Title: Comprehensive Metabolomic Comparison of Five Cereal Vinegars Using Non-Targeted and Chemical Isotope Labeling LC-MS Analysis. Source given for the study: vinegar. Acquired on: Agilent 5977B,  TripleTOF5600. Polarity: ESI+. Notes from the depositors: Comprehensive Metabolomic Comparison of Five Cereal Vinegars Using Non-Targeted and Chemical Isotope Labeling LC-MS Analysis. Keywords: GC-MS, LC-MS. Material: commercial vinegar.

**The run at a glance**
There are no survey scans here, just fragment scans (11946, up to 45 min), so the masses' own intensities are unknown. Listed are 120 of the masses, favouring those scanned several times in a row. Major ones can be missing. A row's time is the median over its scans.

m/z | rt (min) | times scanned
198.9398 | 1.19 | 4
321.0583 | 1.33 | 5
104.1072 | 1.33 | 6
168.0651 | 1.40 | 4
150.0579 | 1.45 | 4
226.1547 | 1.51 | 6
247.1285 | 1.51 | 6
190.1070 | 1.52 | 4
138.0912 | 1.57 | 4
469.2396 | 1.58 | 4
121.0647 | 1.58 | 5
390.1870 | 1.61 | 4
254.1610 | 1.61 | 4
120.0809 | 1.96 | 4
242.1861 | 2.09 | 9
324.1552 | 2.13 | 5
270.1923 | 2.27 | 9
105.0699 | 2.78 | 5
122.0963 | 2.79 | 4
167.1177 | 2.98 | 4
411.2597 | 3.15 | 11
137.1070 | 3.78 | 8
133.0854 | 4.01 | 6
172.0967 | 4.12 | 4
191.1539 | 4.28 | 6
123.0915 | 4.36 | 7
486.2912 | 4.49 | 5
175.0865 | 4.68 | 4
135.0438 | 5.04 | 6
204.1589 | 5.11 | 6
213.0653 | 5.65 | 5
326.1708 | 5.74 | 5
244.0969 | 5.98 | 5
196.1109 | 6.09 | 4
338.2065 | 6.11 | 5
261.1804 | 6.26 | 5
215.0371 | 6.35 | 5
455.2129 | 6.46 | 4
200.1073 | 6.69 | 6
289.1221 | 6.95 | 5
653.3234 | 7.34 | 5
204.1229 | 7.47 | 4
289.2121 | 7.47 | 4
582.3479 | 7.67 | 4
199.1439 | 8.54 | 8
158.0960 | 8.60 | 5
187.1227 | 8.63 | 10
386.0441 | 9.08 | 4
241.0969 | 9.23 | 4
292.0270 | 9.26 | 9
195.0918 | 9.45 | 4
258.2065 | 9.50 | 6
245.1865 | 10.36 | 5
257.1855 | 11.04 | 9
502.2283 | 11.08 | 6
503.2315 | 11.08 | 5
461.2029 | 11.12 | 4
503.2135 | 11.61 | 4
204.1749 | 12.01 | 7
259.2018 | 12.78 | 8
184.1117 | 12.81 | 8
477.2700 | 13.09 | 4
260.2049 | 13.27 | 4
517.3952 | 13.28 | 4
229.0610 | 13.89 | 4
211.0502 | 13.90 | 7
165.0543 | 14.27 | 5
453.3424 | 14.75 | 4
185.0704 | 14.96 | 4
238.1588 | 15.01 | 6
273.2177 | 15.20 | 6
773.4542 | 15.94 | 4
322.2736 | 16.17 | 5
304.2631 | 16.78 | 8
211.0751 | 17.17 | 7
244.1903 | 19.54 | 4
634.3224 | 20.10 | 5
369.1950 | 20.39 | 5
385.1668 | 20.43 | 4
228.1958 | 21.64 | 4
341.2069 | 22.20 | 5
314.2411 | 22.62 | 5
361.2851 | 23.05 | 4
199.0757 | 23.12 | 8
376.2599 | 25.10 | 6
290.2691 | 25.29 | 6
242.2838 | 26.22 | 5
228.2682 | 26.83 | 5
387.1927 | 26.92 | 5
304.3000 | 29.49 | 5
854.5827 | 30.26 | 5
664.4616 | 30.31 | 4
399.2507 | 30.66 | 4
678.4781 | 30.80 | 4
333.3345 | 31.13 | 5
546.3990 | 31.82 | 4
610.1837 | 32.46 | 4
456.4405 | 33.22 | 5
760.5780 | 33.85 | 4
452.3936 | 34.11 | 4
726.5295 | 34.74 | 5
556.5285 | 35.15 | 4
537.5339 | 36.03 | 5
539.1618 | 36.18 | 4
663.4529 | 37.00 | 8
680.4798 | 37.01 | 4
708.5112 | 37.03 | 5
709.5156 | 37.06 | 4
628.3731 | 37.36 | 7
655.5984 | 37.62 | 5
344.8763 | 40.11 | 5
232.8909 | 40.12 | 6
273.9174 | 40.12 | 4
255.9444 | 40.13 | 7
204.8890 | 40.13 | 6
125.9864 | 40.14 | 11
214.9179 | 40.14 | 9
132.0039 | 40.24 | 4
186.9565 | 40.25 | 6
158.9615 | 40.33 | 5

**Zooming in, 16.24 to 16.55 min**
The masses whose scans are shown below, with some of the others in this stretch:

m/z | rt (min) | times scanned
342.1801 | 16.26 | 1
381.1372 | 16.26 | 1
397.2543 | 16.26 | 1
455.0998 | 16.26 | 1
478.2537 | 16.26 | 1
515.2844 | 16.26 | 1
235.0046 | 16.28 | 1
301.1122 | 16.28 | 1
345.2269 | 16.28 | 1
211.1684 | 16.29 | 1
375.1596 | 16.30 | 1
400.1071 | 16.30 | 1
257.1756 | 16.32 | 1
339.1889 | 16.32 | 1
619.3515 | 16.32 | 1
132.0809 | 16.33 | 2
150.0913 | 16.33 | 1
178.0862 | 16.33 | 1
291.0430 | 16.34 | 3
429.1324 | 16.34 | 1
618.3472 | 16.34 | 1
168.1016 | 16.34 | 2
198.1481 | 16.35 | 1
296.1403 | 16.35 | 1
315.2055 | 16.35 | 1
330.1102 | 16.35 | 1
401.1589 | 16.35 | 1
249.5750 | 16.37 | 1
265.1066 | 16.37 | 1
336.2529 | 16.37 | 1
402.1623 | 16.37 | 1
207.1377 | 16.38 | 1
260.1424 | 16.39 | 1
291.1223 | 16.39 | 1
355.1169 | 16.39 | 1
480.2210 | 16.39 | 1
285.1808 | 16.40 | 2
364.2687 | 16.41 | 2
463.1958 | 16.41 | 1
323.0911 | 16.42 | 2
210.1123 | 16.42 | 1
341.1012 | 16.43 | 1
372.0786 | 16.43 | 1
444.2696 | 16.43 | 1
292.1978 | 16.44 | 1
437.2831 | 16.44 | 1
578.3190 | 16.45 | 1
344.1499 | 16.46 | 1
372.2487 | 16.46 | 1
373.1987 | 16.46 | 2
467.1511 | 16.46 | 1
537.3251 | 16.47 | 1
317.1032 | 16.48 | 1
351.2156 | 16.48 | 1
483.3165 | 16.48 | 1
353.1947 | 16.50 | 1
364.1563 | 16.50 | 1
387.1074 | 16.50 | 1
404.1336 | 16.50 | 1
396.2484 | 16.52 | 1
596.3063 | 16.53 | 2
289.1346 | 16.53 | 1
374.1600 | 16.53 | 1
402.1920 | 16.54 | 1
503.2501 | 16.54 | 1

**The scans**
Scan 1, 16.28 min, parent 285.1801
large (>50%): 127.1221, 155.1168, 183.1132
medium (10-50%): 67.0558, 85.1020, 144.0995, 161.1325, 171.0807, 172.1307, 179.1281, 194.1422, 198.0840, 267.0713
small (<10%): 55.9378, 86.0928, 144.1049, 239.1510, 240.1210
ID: Low-mass fragments fit 85.1020 C6H13+.

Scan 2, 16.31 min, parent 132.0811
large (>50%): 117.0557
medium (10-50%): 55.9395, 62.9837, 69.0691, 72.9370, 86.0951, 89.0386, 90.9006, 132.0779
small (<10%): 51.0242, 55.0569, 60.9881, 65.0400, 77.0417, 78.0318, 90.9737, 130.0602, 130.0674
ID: Ion formula C9H10N+; adduct and structure open. A better scan would help confirm this. Some main peaks are unassigned, so the spectrum may be mixed.

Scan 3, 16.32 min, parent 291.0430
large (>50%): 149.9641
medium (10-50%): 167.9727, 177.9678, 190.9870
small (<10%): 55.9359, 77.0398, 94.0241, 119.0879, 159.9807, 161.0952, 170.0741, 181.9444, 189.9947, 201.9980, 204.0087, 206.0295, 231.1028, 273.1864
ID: Reads as inorganic or metal-containing ion. Confidence 0.80.

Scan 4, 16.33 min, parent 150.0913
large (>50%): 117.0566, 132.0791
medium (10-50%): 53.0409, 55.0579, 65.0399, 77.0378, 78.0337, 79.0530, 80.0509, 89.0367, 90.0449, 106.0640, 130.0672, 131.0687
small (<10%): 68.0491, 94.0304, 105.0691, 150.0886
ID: Best ion formula, uncertain: C9H12NO+. Possibly formed in the source.

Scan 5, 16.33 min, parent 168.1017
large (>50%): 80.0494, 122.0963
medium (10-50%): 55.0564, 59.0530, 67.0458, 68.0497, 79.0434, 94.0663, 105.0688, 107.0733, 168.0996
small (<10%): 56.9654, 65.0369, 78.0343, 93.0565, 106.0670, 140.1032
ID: Tentatively 3-methyl-2-pyrrol-1-ylbutanoic acid, CC(C)C(C(=O)O)n1cccc1 (C9H13NO2, [M+H]+). Confidence 0.56.
Annotated peaks: 122.0963: C8H12N+ (loss of CH2O2) | 107.0733: C7H9N+• | 94.0663: C6H8N+ (loss of C3H6O2) | 80.0494: C5H6N+ (loss of C4H8O2) | 68.0497: C4H6N+
Candidates for C9H13NO2 [M+H]+, with the chance of each: 3-methyl-2-pyrrol-1-ylbutanoic acid, CC(C)C(C(=O)O)n1cccc1, p=0.56 | other, p=0.44

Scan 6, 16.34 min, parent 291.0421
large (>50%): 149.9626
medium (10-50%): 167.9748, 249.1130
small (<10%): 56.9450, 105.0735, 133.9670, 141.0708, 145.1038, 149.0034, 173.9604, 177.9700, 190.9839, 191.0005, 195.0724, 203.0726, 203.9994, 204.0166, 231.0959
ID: Reads as inorganic or metal-containing ion. Confidence 0.80.

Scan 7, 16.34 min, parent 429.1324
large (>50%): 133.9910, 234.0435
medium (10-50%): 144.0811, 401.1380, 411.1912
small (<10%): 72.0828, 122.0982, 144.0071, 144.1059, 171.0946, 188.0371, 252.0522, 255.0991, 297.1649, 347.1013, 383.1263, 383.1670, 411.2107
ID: Precursor loses CO to 401.1380. Low-mass fragments fit 144.0811 C10H10N+.

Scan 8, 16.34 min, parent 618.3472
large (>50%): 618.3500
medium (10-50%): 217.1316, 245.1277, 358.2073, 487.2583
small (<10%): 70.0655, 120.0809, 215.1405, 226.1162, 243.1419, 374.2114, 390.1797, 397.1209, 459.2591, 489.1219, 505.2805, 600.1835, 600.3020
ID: Ion C31H48N5O8+, likely [M+H]+ of C31H47N5O8; structure open. Confidence 0.74.
Annotated peaks: 618.3500: C31H48N5O8+ precursor | 397.1209: C15H19N5O8+• | 390.1797: C18H24N5O5+ | 374.2114: C22H30O5+• | 226.1162: C5H16N5O5+ | 215.1405: C10H19N2O3+ | 120.0809: C8H10N+ | 70.0655: C4H8N+
Candidates for C31H47N5O8 [M+H]+, with the chance of each: CC(C)CC(NC(=O)C(CC(C)C)NC(=O)C(CCC(=O)O)NC(=O)C(Cc1ccccc1)NC(=O)C1CCCN1)C(=O)O (in silico), p=0.11 | CCC(C)C(NC(=O)C(Cc1ccccc1)NC(=O)C(CC(C)C)NC(=O)C1CCCN1C(=O)C(N)CCC(=O)O)C(=O)O, p=0.03 | other, p=0.86

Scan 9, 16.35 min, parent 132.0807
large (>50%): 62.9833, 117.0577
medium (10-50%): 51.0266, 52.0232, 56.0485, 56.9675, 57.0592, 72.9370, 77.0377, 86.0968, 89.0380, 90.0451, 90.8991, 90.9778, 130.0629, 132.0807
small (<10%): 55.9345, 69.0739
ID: Ion formula C9H10N+; adduct and structure open. Some main peaks are unassigned, so the spectrum may be mixed.

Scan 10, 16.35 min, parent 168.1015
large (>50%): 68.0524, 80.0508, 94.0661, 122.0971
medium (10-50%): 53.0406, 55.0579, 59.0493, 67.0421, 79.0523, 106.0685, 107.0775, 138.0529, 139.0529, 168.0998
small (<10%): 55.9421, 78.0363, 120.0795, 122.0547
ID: Tentatively 3-methyl-2-pyrrol-1-ylbutanoic acid, CC(C)C(C(=O)O)n1cccc1 (C9H13NO2, [M+H]+). Confidence 0.56.
Annotated peaks: 122.0971: C8H12N+ (loss of CH2O2) | 94.0661: C6H8N+ (loss of C3H6O2) | 80.0508: C5H6N+ (loss of C4H8O2) | 59.0493: C3H7O+
Candidates for C9H13NO2 [M+H]+, with the chance of each: 3-methyl-2-pyrrol-1-ylbutanoic acid, CC(C)C(C(=O)O)n1cccc1, p=0.56 | other, p=0.44

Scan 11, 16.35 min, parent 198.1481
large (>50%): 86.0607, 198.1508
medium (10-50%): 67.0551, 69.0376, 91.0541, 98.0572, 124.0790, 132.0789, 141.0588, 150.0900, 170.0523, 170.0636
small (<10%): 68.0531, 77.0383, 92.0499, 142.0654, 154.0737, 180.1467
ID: Ion C11H20NO2+, likely [M+H]+ of C11H19NO2; structure open.

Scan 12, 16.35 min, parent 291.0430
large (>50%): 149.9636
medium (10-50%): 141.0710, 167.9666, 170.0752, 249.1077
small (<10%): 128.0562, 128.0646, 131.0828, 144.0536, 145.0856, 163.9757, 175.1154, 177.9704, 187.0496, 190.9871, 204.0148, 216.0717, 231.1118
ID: Reads as inorganic or metal-containing ion. A better scan would help confirm this. Confidence 0.78.

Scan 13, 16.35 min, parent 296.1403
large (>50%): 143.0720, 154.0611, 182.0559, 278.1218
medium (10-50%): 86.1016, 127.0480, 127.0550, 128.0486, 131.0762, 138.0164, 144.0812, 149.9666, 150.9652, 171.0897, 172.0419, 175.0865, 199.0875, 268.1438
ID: Ion formula C17H18N3O2+; adduct and structure open. A better scan would help confirm this.

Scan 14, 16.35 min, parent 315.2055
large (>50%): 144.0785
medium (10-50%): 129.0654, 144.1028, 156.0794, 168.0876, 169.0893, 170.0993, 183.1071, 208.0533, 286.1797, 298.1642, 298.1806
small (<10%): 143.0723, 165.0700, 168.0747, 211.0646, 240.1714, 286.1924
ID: Best ion formula, uncertain: C19H27N2O2+.

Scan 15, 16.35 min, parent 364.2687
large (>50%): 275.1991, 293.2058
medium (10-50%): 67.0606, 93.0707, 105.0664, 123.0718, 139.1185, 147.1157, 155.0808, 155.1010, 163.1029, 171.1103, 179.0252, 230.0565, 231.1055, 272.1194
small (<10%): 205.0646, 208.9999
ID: Best ion formula, uncertain: C18H38NO6+. Some main peaks are unassigned, so the spectrum may be mixed.

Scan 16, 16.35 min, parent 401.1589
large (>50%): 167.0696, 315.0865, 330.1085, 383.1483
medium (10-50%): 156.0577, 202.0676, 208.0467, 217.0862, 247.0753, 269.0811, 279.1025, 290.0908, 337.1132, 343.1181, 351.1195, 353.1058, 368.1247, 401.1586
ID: Tentatively syringaresinol, COc1cc(C2OCC3C(c4cc(OC)c(O)c(OC)c4)OCC23)cc(OC)c1O (C22H26O8, [M+H-H2O]+). Confidence 0.52.
Annotated peaks: 401.1586: C22H25O7+ precursor | 383.1483: C22H23O6+ (loss of H2O) | 368.1247: C21H20O6+• | 343.1181: C19H19O6+ (loss of C3H6O) | 330.1085: C18H18O6+• | 315.0865: C17H15O6+ (loss of C5H10O) | 279.1025: C18H15O3+ | 269.0811: C16H13O4+ | 217.0862: C13H13O3+ | 167.0696: C9H11O3+ | 156.0577: C11H8O+•
Candidates for C22H26O8 [M+H-H2O]+, with the chance of each: syringaresinol, COc1cc(C2OCC3C(c4cc(OC)c(O)c(OC)c4)OCC23)cc(OC)c1O, p=0.52 | other, p=0.48

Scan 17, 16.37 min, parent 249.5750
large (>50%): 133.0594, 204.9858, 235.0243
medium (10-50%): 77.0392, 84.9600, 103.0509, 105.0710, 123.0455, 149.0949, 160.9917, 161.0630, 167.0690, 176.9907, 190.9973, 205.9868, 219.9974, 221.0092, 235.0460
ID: No confident match or formula.

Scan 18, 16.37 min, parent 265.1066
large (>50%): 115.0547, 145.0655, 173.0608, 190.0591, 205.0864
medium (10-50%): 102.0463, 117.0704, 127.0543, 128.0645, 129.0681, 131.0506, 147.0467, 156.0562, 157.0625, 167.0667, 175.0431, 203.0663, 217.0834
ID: Best ion formula, uncertain: C14H17O5+. Confidence 0.61.
Annotated peaks: 205.0864: C12H13O3+ (loss of C2H4O2) | 173.0608: C11H9O2+ (loss of C3H8O3) | 145.0655: C10H9O+ | 131.0506: C9H7O+ | 127.0543: C10H7+ | 117.0704: C9H9+ | 115.0547: C9H7+ | 102.0463: C8H6+•
Candidates for C14H16O5 [M+H]+, with the chance of each: COC(=O)C=CC=Cc1cc(OC)c(O)c(OC)c1, p=0.37 | other, p=0.63

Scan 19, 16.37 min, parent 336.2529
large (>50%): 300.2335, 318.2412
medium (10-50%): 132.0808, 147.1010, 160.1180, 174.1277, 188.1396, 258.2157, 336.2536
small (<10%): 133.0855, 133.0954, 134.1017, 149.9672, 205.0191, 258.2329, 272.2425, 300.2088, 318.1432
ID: Ion C20H34NO3+, likely [M+H]+ of C20H33NO3; structure open. Confidence 0.95.
Annotated peaks: 336.2536: C20H34NO3+ precursor | 318.2412: C20H32NO2+ (loss of H2O) | 300.2335: C20H30NO+ (loss of 2 H2O) | 174.1277: C12H16N+ | 147.1010: C7H15O3+ | 132.0808: C9H10N+

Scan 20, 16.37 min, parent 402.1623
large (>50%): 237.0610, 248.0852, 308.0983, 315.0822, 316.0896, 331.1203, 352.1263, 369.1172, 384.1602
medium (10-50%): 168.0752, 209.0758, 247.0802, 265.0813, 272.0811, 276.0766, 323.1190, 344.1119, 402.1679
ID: Ion formula C22H25O7+; adduct and structure open. What was isolated is the M+1 isotope of that ion.

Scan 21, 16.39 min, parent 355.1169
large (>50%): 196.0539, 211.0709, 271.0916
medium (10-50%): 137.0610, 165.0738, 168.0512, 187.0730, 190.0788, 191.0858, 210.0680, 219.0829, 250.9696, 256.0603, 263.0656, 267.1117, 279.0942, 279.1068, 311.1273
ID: Precursor loses CO2 to 311.1273. Low-mass fragments fit 137.0610 C8H9O2+.

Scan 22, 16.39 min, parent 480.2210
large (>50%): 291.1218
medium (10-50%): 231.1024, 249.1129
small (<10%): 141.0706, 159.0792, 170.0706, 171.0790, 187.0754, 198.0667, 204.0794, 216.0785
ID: Ion C24H34NO9+, likely [M+NH4]+ of C24H30O9; structure open. Confidence 0.78.
Annotated peaks: 291.1218: C16H19O5+ | 249.1129: C14H17O4+ | 231.1024: C14H15O3+ | 187.0754: C12H11O2+
Candidates for C24H30O9 [M+NH4]+, with the chance of each: COc1cc(C2c3c(cc(OC)c(O)c3OC)CC(COC(C)=O)C2CO)cc(OC)c1O (in silico), p=0.12 | COc1cc(C2c3c(cc(OC)c(O)c3OC)CC(CO)C2COC(C)=O)cc(OC)c1O (in silico), p=0.04 | other, p=0.84

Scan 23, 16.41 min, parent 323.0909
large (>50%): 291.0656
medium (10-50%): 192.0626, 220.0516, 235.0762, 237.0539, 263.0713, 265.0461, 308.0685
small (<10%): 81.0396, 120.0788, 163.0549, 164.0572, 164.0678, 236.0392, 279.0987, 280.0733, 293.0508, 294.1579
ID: Ion C19H15O5+, likely [M+H]+ of C19H14O5; structure open. Confidence 0.90.
Annotated peaks: 308.0685: C18H12O5+• | 291.0656: C18H11O4+ (loss of CH4O) | 263.0713: C17H11O3+ (loss of C2H4O2) | 237.0539: C15H9O3+ (loss of C4H6O2) | 235.0762: C16H11O2+ (loss of C3H4O3) | 220.0516: C15H8O2+• | 163.0549: C13H7+

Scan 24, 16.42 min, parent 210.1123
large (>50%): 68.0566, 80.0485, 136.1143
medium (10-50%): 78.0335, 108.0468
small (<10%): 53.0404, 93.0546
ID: Low-mass fragments fit 78.0335 C5H4N+.

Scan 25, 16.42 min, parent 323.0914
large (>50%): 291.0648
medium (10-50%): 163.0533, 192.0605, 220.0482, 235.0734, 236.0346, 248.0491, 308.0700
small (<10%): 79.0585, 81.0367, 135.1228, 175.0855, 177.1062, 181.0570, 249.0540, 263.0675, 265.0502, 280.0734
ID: Ion C19H15O5+, likely [M+H]+ of C19H14O5; structure open. Confidence 0.84.
Annotated peaks: 308.0700: C18H12O5+• | 291.0648: C18H11O4+ (loss of CH4O) | 265.0502: C16H9O4+ (loss of C3H6O)

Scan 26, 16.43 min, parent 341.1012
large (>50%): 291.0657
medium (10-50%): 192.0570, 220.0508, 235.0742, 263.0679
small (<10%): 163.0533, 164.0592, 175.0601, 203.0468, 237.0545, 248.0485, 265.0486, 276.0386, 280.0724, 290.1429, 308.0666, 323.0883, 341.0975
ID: Best ion formula, uncertain: C19H17O6+. This ion alone may not settle the call. Confidence 0.84.
Annotated peaks: 291.0657: C18H11O4+ | 237.0545: C15H9O3+ | 192.0570: C14H8O+•

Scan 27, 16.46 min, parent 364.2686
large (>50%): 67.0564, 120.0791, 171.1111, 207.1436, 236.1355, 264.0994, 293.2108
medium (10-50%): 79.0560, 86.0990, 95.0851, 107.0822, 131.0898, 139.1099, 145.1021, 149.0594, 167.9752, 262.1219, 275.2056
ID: Best ion formula, uncertain: C18H38NO6+.

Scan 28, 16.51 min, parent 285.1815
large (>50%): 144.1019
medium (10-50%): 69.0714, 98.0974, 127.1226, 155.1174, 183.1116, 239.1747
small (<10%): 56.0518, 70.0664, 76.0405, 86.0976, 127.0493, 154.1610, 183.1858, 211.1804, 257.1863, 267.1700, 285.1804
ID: Ion C14H25N2O4+, likely [M+H]+ of C14H24N2O4; structure open. Confidence 0.86. Likely class: Carboxylic acids and derivatives.
Annotated peaks: 285.1804: C14H25N2O4+ precursor | 267.1700: C14H23N2O3+ (loss of H2O) | 239.1747: C13H23N2O2+ (loss of CH2O2) | 211.1804: C12H23N2O+ (loss of C2H2O3) | 183.1858: C11H23N2+ | 155.1174: C8H15N2O+ | 144.1019: C7H14NO2+ | 127.1226: C7H15N2+ | 98.0974: C6H12N+ | 86.0976: C5H12N+ | 76.0405: C2H6NO2+ | 70.0664: C4H8N+

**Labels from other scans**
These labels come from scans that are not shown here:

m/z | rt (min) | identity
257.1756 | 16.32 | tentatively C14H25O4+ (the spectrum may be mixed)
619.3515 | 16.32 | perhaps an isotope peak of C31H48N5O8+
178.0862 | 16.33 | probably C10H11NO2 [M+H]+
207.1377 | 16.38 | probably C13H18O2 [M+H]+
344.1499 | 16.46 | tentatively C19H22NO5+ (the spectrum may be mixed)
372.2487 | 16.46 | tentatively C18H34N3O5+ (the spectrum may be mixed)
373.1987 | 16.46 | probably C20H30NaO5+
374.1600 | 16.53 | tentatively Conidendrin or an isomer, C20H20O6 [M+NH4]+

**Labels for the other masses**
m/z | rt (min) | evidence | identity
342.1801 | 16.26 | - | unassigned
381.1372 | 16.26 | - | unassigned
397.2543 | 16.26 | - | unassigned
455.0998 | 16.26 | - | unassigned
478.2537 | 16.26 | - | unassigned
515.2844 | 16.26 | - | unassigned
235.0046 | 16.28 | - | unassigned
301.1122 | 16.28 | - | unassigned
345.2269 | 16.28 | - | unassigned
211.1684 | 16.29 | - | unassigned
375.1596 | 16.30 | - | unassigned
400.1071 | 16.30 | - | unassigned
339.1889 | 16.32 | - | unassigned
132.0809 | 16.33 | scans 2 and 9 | probably C9H10N+ (the spectrum may be mixed)
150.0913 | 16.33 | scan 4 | tentatively C9H12NO+
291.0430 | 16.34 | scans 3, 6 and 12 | probably an inorganic or metal-containing ion
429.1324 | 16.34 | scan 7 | unassigned
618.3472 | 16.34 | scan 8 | probably C31H47N5O8 [M+H]+
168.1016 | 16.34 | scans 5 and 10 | tentatively 3-methyl-2-pyrrol-1-ylbutanoic acid, C9H13NO2 [M+H]+
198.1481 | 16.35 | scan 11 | probably C11H19NO2 [M+H]+
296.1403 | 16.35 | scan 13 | probably C17H18N3O2+
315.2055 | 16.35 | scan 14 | tentatively C19H27N2O2+
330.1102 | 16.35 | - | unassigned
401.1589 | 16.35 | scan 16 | tentatively syringaresinol, C22H26O8 [M+H-H2O]+
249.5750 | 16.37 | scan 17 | unassigned
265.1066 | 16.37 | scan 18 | tentatively C14H17O5+
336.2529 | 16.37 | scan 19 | probably C20H33NO3 [M+H]+
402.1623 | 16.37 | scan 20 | perhaps an isotope peak of C22H25O7+
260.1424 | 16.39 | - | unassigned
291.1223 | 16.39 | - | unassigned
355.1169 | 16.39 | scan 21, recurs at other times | unassigned (perhaps background, or a peak's tail)
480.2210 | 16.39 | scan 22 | probably C24H30O9 [M+NH4]+
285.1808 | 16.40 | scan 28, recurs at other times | probably C14H24N2O4 [M+H]+ (perhaps background, or a peak's tail)
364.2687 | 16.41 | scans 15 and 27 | tentatively C18H38NO6+ (the spectrum may be mixed)
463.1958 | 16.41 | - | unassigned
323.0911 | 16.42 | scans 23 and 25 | probably C19H14O5 [M+H]+
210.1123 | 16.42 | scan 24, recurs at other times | unassigned (perhaps background, or a peak's tail)
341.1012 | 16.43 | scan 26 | tentatively C19H17O6+
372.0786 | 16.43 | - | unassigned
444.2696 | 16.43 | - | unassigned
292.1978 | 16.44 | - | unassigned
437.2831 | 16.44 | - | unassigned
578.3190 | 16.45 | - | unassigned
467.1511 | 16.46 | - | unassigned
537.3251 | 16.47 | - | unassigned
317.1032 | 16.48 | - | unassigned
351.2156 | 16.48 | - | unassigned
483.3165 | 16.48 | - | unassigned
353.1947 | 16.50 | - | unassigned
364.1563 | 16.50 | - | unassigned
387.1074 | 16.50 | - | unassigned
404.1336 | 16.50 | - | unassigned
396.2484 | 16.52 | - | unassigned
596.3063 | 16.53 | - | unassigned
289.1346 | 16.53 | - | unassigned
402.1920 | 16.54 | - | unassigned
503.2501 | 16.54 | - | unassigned